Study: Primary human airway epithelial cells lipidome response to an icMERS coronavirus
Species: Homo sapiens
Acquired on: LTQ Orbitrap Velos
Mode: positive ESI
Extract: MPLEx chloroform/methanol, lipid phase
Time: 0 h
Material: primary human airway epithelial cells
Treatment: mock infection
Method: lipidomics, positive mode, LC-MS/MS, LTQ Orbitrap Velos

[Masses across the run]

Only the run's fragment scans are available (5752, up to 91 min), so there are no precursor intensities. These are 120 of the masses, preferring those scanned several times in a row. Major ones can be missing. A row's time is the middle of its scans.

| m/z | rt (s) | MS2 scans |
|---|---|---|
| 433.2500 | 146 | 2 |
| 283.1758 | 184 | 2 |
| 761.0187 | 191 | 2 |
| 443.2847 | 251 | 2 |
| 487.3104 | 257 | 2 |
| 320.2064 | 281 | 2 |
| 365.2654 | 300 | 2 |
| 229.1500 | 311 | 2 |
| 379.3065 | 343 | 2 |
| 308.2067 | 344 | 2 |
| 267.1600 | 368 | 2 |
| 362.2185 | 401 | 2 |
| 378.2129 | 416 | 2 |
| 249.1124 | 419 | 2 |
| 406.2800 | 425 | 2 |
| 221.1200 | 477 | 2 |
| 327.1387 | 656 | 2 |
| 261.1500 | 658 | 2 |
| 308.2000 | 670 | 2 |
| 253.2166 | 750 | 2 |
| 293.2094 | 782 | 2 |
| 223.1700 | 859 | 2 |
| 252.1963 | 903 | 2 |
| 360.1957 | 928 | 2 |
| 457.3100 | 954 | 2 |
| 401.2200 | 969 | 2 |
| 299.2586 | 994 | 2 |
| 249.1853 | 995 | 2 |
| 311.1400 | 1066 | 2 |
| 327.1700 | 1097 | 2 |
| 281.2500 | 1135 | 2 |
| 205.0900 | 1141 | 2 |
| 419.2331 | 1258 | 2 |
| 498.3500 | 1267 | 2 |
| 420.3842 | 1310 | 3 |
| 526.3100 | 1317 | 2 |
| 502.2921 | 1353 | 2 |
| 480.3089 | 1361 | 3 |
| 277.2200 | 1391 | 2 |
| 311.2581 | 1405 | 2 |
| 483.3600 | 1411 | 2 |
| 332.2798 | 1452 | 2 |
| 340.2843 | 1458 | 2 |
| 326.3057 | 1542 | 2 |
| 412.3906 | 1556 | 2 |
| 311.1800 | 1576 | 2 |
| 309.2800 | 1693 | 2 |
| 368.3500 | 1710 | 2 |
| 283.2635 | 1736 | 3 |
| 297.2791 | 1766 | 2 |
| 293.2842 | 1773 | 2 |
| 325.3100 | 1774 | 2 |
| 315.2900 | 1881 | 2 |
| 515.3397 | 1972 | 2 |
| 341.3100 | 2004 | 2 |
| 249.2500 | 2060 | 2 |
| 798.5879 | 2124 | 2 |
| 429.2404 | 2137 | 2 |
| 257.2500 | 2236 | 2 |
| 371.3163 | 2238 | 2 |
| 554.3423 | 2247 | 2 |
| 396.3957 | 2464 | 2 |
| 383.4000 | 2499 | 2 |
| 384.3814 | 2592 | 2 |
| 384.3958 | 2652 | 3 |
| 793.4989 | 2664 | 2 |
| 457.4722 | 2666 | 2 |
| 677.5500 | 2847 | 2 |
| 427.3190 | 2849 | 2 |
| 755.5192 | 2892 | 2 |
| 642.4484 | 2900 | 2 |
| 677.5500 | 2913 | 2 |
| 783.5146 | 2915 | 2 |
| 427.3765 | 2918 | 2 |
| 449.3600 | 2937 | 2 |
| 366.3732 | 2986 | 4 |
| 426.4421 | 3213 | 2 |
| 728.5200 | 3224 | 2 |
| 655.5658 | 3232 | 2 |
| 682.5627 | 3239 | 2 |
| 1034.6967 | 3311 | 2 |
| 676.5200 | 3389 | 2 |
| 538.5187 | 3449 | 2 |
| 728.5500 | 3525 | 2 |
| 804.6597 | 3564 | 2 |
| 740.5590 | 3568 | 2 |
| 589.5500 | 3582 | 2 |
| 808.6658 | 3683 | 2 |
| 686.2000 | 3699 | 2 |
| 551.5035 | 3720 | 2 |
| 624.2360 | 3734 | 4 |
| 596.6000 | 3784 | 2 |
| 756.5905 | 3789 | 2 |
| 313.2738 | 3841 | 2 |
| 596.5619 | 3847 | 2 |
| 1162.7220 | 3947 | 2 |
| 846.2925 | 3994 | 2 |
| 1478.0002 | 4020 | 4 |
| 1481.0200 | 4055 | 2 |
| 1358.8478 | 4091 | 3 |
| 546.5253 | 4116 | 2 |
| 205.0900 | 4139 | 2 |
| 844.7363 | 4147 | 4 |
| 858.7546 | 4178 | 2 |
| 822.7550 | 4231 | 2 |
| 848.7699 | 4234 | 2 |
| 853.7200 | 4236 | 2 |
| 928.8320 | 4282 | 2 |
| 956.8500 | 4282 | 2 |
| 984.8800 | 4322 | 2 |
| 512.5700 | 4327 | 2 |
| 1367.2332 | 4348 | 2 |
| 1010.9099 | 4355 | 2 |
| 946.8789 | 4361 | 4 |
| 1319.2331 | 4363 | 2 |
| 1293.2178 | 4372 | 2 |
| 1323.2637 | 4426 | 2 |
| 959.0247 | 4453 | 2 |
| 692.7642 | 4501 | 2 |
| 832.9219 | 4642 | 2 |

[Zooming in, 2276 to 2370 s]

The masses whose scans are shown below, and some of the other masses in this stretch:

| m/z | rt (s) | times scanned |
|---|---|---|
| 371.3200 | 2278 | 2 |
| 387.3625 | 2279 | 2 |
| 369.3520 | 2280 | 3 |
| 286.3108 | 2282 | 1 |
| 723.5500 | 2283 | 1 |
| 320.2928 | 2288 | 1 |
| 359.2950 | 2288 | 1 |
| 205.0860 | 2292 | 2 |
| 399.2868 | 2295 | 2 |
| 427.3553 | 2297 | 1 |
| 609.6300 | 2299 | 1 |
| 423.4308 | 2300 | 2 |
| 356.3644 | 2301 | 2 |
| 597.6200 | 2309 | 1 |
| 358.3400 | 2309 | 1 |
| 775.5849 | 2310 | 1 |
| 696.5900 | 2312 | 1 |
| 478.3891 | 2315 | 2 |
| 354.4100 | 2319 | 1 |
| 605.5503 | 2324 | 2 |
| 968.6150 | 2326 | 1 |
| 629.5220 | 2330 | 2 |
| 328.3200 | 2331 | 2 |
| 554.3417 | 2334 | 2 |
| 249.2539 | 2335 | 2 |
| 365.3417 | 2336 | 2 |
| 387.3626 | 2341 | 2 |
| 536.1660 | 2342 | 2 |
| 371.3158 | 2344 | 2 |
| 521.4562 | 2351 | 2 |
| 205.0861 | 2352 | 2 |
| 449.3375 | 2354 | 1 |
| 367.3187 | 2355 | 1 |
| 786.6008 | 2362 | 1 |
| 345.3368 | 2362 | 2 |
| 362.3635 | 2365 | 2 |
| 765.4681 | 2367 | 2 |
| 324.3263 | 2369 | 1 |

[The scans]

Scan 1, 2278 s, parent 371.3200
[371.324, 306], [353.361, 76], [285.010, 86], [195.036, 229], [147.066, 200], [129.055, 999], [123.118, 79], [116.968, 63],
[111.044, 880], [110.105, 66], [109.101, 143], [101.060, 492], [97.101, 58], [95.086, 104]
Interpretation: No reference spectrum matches. No confident formula. By mass alone: 123.118 C9H15+, 109.101 C8H13+, 97.101 C7H13+, 95.086 C7H11+.

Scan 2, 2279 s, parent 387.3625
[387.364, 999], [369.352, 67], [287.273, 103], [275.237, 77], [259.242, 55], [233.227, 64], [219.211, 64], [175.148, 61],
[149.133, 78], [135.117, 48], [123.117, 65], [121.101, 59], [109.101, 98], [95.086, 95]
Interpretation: Composition C27H47O+; not identified further. Estimated probability 1.00. Class: Steroids and steroid derivatives.
Annotated peaks:
m/z 387.364 precursor
m/z 369.352 C27H45+
m/z 287.273 C21H35+
m/z 275.237 C19H31O+
m/z 259.242 C19H31+
m/z 233.227 C17H29+
m/z 219.211 C16H27+
m/z 175.148 C13H19+
m/z 149.133 C11H17+
m/z 135.117 C10H15+
m/z 123.117 C9H15+
m/z 121.101 C9H13+
m/z 109.101 C8H13+
m/z 95.086 C7H11+

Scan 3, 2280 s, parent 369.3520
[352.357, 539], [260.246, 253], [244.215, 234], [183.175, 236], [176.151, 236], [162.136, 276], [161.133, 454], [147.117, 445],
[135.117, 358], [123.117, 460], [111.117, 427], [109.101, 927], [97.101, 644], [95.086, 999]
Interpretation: Composition C27H45+; not identified further. Estimated probability 0.97.
Annotated peaks:
m/z 161.133 C12H17+
m/z 147.117 C11H15+
m/z 135.117 C10H15+
m/z 123.117 C9H15+
m/z 111.117 C8H15+
m/z 109.101 C8H13+
m/z 97.101 C7H13+
m/z 95.086 C7H11+

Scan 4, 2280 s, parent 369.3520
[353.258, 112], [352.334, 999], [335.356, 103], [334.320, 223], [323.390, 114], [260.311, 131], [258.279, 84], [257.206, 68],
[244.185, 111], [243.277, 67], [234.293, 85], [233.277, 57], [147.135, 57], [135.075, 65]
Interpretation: Composition C27H45+; not identified further. A better scan would help confirm this. Much of the strong signal is not assigned to this ion.

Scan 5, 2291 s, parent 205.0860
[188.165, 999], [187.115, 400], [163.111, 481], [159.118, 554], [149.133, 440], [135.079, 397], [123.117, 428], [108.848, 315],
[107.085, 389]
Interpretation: Ion formula probably C12H13O3+. This spectrum alone may not be enough to confirm it.

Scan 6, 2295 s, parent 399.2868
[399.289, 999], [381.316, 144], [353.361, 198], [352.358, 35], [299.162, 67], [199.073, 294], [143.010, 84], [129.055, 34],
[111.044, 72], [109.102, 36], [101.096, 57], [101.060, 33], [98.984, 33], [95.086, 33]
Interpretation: Ion formula probably C24H40NaO3+. Estimated probability 0.51.
Annotated peaks:
m/z 399.289 precursor
m/z 299.162 C17H24NaO3+
m/z 199.073 C11H12NaO2+
m/z 143.010 C7H4NaO2+
m/z 129.055 C6H9O3+
m/z 111.044 C6H7O2+
m/z 109.102 C8H13+
m/z 101.096 C6H13O+
m/z 101.060 C5H9O2+
m/z 95.086 C7H11+

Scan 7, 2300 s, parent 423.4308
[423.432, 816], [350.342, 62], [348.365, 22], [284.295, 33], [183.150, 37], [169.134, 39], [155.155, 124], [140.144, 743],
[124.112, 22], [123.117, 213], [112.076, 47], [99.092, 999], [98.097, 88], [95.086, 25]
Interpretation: [M+H]+ of C27H54N2O; a weak lead is N-(2,2,6,6-tetramethylpiperidin-4-yl)octadecanamide, CCCCCCCCCCCCCCCCCC(=O)NC1CC(C)(C)NC(C)(C)C1 or something close to it. Estimated probability 0.65.
Annotated peaks:
m/z 423.432 precursor
m/z 350.342 C23H44NO+
m/z 155.155 C9H19N2+
m/z 140.144 C9H18N+
m/z 123.117 C9H15+
m/z 112.076 C6H10NO+
m/z 99.092 C5H11N2+
m/z 98.097 C6H12N+

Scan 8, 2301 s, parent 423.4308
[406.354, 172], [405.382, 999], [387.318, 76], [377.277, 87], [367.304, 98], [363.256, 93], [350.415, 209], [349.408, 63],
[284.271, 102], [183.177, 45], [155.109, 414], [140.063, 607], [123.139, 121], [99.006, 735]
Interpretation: Ion formula probably C27H55N2O+. A better scan would help confirm this. Much of the strong signal is not assigned to this ion.

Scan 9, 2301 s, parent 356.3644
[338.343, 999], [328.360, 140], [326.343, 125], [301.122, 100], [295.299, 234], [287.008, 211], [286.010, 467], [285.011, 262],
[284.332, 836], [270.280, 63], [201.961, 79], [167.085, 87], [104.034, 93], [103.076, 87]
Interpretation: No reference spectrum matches. No confident formula. By mass alone: 104.034 C3H6NO3+.

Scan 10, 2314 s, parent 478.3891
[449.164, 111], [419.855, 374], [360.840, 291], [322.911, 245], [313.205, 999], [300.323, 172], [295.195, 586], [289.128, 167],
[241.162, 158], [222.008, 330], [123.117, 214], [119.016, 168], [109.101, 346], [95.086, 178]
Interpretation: Ion formula probably C29H52NO4+.

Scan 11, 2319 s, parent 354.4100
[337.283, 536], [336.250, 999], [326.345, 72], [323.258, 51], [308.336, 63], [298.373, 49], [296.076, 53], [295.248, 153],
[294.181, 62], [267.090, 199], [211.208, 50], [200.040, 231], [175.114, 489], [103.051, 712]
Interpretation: Ion formula probably C24H52N+. Much of the strong signal is not assigned to this ion.

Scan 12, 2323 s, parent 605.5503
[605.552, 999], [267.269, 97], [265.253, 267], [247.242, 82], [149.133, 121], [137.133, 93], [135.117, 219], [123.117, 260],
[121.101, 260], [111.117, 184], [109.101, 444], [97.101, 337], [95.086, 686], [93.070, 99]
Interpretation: Composition C39H73O4+; not identified further. Estimated probability 1.00.
Annotated peaks:
m/z 605.552 precursor
m/z 267.269 C18H35O+
m/z 265.253 C18H33O+
m/z 247.242 C18H31+
m/z 149.133 C11H17+
m/z 137.133 C10H17+
m/z 135.117 C10H15+
m/z 123.117 C9H15+
m/z 121.101 C9H13+
m/z 111.117 C8H15+
m/z 109.101 C8H13+
m/z 97.101 C7H13+
m/z 95.086 C7H11+
m/z 93.070 C7H9+

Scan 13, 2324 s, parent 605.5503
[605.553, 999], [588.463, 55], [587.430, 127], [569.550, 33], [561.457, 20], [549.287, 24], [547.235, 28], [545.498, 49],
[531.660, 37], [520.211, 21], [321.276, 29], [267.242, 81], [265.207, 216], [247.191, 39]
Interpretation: Composition C39H73O4+; not identified further. A better scan would help confirm this.

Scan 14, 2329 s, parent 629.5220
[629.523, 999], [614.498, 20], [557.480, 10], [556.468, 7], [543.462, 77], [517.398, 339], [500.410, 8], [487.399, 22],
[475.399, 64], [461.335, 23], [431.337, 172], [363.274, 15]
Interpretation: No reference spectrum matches. Tentative formulas, best first: C34H69N4O6+, score 0.10.

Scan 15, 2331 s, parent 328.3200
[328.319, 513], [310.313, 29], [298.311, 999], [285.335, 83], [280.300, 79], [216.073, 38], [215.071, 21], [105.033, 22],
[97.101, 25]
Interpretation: C20H42NO2+; most likely C20H41NO2 as [M+H]+. No structure assigned. Estimated probability 0.88.
Candidates for C20H41NO2 [M+H]+, with the chance of each:
NAE 18:0, CCCCCCCCCCCCCCCCCC(=O)NCCO 0.41
N,N-Dimethylsphingosine, CCCCCCCCCCCCCC=CC(O)C(CO)N(C)C 0.03
other 0.56
Annotated peaks:
m/z 328.319 precursor
m/z 298.311 C19H40NO+
m/z 280.300 C19H38N+

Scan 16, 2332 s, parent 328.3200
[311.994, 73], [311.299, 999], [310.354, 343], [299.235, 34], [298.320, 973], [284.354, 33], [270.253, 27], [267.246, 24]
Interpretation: Ion formula probably C20H42NO2+. Much of the strong signal is not assigned to this ion.

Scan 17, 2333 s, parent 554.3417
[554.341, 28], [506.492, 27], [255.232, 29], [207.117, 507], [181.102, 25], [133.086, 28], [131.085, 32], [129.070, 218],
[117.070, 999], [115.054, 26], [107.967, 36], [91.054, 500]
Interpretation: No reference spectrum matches. No confident formula. By mass alone: 129.070 C10H9+, 117.070 C9H9+, 91.054 C7H7+. Often a marker: 91.054 (benzyl or tropylium); isomers are possible.

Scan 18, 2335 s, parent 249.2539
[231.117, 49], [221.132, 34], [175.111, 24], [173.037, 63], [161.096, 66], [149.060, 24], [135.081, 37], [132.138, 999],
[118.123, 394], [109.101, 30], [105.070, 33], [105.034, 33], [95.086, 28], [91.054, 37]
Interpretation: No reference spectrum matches. No confident formula. By mass alone: 132.138 C7H18NO+, 118.123 C6H16NO+.

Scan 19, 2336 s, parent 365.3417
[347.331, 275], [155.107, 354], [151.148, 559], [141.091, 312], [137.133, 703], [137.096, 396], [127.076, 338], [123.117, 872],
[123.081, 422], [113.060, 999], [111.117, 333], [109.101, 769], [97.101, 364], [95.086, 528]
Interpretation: Composition C24H45O2+; not identified further. Estimated probability 0.96.
Annotated peaks:
m/z 347.331 C24H43O+
m/z 155.107 C9H15O2+
m/z 151.148 C11H19+
m/z 141.091 C8H13O2+
m/z 137.133 C10H17+
m/z 137.096 C9H13O+
m/z 127.076 C7H11O2+
m/z 123.117 C9H15+
m/z 123.081 C8H11O+
m/z 113.060 C6H9O2+
m/z 111.117 C8H15+
m/z 109.101 C8H13+
m/z 97.101 C7H13+
m/z 95.086 C7H11+

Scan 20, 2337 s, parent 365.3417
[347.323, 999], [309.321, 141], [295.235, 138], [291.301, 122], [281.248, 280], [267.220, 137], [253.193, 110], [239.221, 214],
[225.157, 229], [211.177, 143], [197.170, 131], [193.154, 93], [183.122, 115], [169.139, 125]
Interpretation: Composition C24H45O2+; not identified further. A better scan would help confirm this. Much of the strong signal is not assigned to this ion.

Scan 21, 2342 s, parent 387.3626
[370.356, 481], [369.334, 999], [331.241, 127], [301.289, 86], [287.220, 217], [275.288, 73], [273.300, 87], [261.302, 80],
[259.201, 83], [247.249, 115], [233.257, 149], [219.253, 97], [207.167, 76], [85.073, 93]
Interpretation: Composition C27H47O+; not identified further. A better scan would help confirm this. Much of the strong signal is not assigned to this ion.

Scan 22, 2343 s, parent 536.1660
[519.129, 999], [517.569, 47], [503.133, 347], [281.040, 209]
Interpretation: Likely siloxane background ion. A better scan would help confirm this. Estimated probability 0.93.

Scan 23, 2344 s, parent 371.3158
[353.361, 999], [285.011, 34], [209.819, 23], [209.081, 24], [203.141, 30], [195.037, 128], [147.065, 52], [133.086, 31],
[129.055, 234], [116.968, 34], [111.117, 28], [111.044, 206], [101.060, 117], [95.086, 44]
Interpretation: Ion formula probably C22H43O4+.

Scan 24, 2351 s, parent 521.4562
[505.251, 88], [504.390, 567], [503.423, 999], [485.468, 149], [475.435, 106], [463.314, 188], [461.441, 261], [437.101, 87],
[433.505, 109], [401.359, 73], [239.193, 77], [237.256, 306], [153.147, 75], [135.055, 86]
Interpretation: Composition C33H61O4+; not identified further. A better scan would help confirm this.

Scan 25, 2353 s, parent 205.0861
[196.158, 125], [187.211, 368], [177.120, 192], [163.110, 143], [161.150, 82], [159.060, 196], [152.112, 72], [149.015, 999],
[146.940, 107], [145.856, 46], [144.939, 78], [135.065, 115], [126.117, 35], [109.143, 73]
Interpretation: Ion formula probably C12H13O3+. A better scan would help confirm this. Much of the strong signal is not assigned to this ion.

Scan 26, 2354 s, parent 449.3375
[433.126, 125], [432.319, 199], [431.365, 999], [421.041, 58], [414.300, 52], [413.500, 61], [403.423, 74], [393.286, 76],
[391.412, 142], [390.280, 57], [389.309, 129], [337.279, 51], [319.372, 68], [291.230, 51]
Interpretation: Ion formula probably C26H45N2O4+. Much of the strong signal is not assigned to this ion.

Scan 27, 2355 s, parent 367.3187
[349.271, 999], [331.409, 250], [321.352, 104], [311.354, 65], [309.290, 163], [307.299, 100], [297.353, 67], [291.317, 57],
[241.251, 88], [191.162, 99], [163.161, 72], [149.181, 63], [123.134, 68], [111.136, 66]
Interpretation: Ion formula probably C21H44NaO3+. This ion alone may not settle the call.

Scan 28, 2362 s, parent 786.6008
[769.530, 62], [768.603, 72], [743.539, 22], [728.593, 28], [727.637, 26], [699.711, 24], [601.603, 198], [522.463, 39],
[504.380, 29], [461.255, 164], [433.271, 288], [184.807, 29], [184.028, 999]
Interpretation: Ion formula probably C44H85NO8P+. Estimated probability 0.59.
Annotated peaks:
m/z 461.255 C22H40NO7P+•
m/z 433.271 C22H42O6P+
m/z 184.028 C8H9O3P+•

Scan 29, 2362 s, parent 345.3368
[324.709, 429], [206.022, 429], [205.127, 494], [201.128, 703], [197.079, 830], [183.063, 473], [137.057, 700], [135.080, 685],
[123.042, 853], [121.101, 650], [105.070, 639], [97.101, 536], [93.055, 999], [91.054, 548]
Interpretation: Ion formula probably C21H45O3+. A better scan would help confirm this.

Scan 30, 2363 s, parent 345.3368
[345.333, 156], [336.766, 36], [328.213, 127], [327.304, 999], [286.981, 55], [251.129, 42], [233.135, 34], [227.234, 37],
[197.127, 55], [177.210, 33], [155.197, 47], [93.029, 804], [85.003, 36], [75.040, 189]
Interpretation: Ion formula probably C21H45O3+. A better scan would help confirm this. Much of the strong signal is not assigned to this ion.

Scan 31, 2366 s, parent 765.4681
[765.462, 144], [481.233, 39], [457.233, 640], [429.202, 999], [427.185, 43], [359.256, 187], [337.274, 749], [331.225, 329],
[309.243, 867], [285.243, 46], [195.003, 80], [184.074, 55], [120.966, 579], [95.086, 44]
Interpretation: Ion formula probably C40H71NaO10P+.
Annotated peaks:
m/z 765.462 precursor
m/z 457.233 C21H39NaO7P+
m/z 429.202 C19H35NaO7P+
m/z 427.185 C19H33NaO7P+
m/z 359.256 C21H36NaO3+
m/z 337.274 C21H37O3+
m/z 331.225 C19H32NaO3+
m/z 309.243 C19H33O3+
m/z 285.243 C17H33O3+
m/z 195.003 C3H9NaO6P+
m/z 95.086 C7H11+

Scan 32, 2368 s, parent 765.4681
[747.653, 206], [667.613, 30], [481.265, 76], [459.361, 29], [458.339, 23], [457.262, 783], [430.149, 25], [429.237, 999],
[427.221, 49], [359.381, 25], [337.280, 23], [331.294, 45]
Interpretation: Ion formula probably C40H71NaO10P+.
Annotated peaks:
m/z 429.237 C20H39NaO6P+
m/z 427.221 C20H37NaO6P+

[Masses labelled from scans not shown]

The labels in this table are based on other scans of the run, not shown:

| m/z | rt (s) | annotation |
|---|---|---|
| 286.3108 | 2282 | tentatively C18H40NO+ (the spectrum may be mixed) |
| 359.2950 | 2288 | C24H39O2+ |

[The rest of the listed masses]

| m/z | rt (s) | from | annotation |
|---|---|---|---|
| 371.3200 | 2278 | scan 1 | unassigned |
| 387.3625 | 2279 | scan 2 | C27H47O+ |
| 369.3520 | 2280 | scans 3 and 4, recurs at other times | C27H45+ (perhaps background, or a peak's tail) |
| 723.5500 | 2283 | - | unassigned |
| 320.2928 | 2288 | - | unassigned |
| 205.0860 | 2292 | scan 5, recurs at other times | tentatively C12H13O3+ (perhaps background, or a peak's tail) |
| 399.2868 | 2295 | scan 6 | tentatively C24H40NaO3+ |
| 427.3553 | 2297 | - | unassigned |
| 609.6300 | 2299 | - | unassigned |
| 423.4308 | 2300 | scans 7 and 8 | tentatively N-(2,2,6,6-tetramethylpiperidin-4-yl)octadecanamide or an isomer, C27H54N2O [M+H]+, usually a lab contaminant |
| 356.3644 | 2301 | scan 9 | unassigned |
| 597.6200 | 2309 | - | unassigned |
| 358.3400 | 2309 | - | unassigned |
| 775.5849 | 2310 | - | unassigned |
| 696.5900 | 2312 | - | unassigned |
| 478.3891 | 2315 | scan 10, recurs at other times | tentatively C29H52NO4+ (perhaps background, or a peak's tail) |
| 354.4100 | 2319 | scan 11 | tentatively C24H52N+ (the spectrum may be mixed) |
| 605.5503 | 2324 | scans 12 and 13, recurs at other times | C39H73O4+ (perhaps background, or a peak's tail) |
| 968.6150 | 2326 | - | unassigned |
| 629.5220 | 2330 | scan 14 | unassigned |
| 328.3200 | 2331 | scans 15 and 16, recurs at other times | probably C20H41NO2 [M+H]+ (perhaps background, or a peak's tail) |
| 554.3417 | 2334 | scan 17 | unassigned |
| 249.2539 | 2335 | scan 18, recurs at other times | unassigned (perhaps background, or a peak's tail) |
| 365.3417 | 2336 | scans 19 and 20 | C24H45O2+ |
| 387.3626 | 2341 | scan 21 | probably C27H47O+ (the spectrum may be mixed) |
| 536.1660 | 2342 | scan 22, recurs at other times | probably a siloxane background ion (perhaps background, or a peak's tail) |
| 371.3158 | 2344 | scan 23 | tentatively C22H43O4+ |
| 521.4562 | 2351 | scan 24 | probably C33H61O4+ |
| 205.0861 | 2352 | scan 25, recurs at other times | tentatively C12H13O3+ (the spectrum may be mixed) (perhaps background, or a peak's tail) |
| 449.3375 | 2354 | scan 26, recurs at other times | tentatively C26H45N2O4+ (the spectrum may be mixed) (perhaps background, or a peak's tail) |
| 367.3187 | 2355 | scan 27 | tentatively C21H44NaO3+ |
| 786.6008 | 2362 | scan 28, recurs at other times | tentatively C44H85NO8P+ (perhaps background, or a peak's tail) |
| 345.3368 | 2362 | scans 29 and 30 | tentatively C21H45O3+ |
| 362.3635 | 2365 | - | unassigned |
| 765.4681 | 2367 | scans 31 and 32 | tentatively C40H71NaO10P+ |
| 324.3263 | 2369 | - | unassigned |